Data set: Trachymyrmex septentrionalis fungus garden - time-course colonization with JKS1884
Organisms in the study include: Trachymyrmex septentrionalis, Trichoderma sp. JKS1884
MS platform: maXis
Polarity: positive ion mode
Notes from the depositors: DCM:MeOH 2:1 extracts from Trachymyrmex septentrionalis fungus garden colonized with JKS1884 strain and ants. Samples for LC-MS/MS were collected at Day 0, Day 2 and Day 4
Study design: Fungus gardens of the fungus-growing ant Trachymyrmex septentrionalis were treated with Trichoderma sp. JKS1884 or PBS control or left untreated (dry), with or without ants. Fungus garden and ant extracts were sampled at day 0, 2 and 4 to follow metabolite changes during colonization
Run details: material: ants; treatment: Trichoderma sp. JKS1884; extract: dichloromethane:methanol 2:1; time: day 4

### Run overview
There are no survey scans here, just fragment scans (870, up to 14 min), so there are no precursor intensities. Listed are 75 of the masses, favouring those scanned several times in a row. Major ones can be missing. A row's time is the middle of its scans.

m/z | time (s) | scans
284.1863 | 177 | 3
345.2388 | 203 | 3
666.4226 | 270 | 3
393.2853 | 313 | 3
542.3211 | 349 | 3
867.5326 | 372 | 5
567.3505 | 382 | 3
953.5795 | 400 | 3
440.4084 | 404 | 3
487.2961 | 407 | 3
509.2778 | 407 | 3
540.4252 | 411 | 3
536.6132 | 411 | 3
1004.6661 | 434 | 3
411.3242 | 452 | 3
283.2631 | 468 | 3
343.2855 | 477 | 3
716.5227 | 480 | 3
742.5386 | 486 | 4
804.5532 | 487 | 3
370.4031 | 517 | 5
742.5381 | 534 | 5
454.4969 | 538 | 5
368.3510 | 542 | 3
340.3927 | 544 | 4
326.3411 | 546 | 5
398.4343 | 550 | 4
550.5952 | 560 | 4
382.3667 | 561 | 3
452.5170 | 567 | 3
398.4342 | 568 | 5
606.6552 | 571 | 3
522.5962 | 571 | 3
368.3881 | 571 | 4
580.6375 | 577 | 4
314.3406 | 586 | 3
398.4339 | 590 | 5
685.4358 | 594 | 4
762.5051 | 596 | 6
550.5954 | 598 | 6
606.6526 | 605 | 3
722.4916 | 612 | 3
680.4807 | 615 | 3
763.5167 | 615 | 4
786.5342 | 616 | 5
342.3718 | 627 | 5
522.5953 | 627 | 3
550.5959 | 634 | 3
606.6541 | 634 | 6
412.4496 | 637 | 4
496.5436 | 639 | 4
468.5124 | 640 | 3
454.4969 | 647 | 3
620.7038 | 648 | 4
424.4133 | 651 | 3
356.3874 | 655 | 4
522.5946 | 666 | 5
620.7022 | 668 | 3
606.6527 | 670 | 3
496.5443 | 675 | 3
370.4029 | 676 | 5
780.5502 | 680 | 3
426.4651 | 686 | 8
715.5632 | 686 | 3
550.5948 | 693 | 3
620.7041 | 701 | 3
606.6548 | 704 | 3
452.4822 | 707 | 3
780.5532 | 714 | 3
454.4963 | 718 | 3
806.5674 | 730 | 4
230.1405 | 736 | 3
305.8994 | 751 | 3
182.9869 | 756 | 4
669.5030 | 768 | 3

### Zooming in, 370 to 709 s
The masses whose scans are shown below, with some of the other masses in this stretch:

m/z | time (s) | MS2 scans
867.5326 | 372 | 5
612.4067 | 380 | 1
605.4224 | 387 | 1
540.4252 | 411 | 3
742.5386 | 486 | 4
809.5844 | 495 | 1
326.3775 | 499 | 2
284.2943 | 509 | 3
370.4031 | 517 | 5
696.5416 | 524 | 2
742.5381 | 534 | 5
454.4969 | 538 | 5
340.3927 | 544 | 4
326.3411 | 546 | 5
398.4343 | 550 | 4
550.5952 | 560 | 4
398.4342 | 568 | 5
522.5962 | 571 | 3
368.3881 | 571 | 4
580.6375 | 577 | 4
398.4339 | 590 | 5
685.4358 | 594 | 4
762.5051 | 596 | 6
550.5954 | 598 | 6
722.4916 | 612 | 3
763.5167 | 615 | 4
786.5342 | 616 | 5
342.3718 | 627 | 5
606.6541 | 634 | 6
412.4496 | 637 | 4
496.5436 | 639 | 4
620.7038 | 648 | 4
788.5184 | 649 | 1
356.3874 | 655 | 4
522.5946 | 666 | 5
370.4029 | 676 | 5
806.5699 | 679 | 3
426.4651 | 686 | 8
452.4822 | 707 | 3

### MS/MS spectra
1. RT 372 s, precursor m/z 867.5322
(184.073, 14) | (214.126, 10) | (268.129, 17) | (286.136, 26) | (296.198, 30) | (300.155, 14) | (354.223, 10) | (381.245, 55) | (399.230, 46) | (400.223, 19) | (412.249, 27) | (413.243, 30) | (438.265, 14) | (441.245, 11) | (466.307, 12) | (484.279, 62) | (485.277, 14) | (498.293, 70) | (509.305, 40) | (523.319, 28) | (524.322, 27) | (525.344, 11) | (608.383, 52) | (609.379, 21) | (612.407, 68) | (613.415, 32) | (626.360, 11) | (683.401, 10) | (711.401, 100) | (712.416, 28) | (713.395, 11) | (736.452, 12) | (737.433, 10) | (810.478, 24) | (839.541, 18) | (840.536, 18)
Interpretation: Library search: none. Formula: undetermined. Losses from the precursor: CO to 839.541.

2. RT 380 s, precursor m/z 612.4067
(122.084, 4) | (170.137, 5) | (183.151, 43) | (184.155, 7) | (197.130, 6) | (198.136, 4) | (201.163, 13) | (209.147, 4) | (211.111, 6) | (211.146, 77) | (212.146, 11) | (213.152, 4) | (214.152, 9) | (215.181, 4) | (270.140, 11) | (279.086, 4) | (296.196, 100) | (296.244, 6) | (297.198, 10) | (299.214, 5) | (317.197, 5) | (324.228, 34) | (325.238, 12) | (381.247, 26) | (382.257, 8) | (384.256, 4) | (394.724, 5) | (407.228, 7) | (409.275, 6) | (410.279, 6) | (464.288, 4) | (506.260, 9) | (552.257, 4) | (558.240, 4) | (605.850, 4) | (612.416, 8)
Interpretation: Best ion formula, uncertain: C29H54N7O7+. A better scan would help confirm this.
Peak formulas, by exact mass:
  183.151 C10H19N2O+
  197.130 C10H17N2O2+
  198.136 C8H16N5O+
  211.146 C11H19N2O2+
  215.181 C16H23+
  270.140 C21H18+•
  296.244 C15H30N5O+
  299.214 C19H27N2O+
  381.247 C14H33N6O6+
  407.228 C15H31N6O7+
  410.279 C20H36N5O4+
  612.416 C29H54N7O7+ (precursor)

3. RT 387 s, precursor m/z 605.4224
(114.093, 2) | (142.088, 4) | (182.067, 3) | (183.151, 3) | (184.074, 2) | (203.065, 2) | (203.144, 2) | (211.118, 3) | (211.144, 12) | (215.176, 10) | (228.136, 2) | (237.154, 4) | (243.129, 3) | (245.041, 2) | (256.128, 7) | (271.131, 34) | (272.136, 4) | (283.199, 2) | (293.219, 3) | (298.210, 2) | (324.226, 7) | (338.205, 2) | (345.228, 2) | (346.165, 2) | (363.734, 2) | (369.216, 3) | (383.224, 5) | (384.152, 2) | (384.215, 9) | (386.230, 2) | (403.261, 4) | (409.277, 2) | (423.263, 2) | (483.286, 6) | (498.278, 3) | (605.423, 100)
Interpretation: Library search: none. Formula: undetermined. Fragments with one fitting formula: 142.088 C7H12NO2+.

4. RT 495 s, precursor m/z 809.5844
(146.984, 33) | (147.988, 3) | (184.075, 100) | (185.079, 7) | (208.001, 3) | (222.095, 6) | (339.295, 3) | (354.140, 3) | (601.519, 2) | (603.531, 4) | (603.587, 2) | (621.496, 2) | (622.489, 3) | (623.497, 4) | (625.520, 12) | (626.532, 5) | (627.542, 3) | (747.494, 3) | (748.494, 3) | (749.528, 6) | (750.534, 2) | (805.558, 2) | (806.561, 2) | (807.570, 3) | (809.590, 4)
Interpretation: Tentatively the lipid PC 38:5 (C46H82NO8P, [M+H]+). The selected precursor is its M+1 isotope peak.

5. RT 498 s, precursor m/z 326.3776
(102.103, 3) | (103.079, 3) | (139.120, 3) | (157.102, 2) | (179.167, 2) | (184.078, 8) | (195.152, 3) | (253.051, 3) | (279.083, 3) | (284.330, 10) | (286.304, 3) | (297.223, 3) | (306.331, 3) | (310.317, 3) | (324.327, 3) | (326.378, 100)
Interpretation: Best ion formula, uncertain: C22H48N+.

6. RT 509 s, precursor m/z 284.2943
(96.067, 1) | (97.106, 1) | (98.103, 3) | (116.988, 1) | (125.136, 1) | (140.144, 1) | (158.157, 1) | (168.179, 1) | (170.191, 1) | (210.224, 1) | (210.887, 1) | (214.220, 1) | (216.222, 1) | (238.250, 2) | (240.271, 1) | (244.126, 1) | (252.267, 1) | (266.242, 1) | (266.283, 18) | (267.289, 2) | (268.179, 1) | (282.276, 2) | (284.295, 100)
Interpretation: Composition C18H38NO+; not identified further. A better scan would help confirm this.

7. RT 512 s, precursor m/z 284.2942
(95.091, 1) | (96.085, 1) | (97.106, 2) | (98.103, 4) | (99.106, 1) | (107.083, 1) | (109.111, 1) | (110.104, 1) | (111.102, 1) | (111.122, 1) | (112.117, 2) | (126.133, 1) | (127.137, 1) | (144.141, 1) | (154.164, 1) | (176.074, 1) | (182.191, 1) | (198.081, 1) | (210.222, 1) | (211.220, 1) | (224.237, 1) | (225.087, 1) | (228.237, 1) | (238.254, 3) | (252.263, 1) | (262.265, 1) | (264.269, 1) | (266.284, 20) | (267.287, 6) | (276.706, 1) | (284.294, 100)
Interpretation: Composition C18H38NO+; not identified further. A better scan would help confirm this.

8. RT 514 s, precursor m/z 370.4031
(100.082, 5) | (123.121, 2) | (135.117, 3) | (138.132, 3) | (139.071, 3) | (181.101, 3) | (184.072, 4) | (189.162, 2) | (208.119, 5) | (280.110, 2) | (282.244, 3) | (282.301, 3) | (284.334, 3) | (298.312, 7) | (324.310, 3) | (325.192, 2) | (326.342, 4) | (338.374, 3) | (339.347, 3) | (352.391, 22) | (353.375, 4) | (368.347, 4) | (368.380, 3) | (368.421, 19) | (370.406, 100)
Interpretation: Best ion formula, uncertain: C24H52NO+.

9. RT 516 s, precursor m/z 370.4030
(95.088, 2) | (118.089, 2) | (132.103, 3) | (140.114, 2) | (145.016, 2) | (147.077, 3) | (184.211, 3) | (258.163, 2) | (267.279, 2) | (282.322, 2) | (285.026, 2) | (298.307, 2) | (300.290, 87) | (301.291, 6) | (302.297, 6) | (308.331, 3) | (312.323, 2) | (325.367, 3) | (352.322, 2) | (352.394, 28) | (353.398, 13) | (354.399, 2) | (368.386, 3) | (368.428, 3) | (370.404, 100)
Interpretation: Best ion formula, uncertain: C24H52NO+.

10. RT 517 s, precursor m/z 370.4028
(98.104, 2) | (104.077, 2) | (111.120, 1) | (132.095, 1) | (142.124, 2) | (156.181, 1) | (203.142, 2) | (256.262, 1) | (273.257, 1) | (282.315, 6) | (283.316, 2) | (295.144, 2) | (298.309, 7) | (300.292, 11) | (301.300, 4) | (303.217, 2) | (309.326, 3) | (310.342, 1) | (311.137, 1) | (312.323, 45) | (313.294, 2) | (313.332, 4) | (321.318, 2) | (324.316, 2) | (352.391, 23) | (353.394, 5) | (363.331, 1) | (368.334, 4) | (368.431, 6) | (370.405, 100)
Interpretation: Best ion formula, uncertain: C24H52NO+. A better scan would help confirm this.

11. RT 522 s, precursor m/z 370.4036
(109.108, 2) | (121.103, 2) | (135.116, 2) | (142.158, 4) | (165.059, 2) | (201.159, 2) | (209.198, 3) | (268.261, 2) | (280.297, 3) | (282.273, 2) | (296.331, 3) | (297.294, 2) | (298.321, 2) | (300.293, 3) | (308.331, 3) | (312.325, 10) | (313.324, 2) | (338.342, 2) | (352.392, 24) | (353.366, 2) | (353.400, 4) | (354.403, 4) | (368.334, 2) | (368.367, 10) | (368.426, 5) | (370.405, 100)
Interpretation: Best ion formula, uncertain: C24H52NO+. A better scan would help confirm this.

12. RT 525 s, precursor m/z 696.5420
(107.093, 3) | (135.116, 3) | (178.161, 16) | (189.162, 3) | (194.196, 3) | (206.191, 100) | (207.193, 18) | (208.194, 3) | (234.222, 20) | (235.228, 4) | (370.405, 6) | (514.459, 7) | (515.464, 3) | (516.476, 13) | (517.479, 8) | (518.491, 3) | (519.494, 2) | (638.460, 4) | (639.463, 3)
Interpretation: Tentatively the lipid HexCer 34:3;O2 (C40H73NO8, [M+H]+).
Peak formulas, by exact mass:
  178.161 C12H20N+
  206.191 C14H24N+
  234.222 C16H28N+
  370.405 C24H52NO+
  517.479 C38H61+

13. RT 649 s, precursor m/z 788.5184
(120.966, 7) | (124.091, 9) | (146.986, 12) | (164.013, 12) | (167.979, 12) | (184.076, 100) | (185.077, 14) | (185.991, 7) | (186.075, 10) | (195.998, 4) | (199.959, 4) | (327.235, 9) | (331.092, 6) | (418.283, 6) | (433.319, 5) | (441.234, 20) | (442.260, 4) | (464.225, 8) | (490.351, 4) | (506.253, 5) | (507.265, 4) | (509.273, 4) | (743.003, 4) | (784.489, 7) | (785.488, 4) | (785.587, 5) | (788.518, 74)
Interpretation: Best ion formula, uncertain: C43H76NNaO8P+.
Peak formulas, by exact mass:
  146.986 C4H4O4P+
  184.076 C12H10NO+
  186.075 C6H13NNaO4+
  199.959 C2H3NO8P+
  327.235 C22H31O2+
  464.225 C24H35NO6P+
  788.518 C43H76NNaO8P+ (precursor)

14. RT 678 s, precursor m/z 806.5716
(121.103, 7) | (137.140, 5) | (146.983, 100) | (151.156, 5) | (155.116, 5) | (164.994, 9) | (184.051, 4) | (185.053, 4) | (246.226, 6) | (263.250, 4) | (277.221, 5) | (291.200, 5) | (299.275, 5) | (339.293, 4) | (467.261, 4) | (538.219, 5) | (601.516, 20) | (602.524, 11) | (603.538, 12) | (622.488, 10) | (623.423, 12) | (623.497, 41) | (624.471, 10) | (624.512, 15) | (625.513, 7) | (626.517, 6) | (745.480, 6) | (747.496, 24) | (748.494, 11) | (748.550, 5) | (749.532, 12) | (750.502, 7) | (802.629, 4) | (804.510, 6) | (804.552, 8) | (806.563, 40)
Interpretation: Best ion formula, uncertain: C44H82NNaO8P+. Class: Glycerophospholipids.
Peak formulas, by exact mass:
  121.103 C9H13+
  146.983 C2H5NaO4P+
  299.275 C22H35+
  339.293 C21H39O3+
  747.496 C41H73NaO8P+
  748.494 C40H72NNaO8P+
  749.532 C41H77NNaO7P+•
  806.563 C44H82NNaO8P+ (precursor)

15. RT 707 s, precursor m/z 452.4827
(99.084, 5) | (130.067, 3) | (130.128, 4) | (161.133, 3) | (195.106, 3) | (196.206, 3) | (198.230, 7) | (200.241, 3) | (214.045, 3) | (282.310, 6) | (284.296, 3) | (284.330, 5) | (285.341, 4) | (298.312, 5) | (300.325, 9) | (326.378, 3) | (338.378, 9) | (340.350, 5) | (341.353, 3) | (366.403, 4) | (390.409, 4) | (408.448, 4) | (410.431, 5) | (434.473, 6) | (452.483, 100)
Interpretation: Best ion formula, uncertain: C30H62NO+.

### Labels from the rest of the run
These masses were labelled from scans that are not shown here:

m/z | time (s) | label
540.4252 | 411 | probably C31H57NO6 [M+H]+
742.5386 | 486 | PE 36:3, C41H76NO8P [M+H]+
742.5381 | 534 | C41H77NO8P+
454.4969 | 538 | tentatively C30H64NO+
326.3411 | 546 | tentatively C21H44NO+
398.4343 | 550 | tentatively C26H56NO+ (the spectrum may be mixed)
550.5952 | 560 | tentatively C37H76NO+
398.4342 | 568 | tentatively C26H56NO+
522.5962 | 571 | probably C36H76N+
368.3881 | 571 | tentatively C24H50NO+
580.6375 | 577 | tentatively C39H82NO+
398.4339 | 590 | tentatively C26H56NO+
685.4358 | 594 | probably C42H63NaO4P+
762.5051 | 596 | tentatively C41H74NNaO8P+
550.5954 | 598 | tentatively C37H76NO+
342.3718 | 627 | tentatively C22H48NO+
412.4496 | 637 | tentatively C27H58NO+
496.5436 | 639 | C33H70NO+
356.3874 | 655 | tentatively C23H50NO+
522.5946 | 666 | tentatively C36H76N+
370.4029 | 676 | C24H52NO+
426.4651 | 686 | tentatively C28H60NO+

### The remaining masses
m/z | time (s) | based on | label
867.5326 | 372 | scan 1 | unassigned
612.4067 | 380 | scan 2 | tentatively C29H54N7O7+
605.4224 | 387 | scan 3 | unassigned
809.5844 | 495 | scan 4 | perhaps an isotope peak of C46H83NO8P+
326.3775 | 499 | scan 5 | tentatively C22H48N+
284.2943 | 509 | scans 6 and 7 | probably C18H38NO+
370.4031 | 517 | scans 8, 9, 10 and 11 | tentatively C24H52NO+
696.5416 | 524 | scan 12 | tentatively HexCer 34:3;O2, C40H73NO8 [M+H]+
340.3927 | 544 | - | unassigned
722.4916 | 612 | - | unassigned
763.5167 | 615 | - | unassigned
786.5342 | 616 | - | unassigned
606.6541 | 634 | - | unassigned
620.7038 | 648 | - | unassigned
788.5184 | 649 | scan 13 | tentatively C43H76NNaO8P+
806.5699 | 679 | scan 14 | tentatively C44H82NNaO8P+
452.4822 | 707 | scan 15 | tentatively C30H62NO+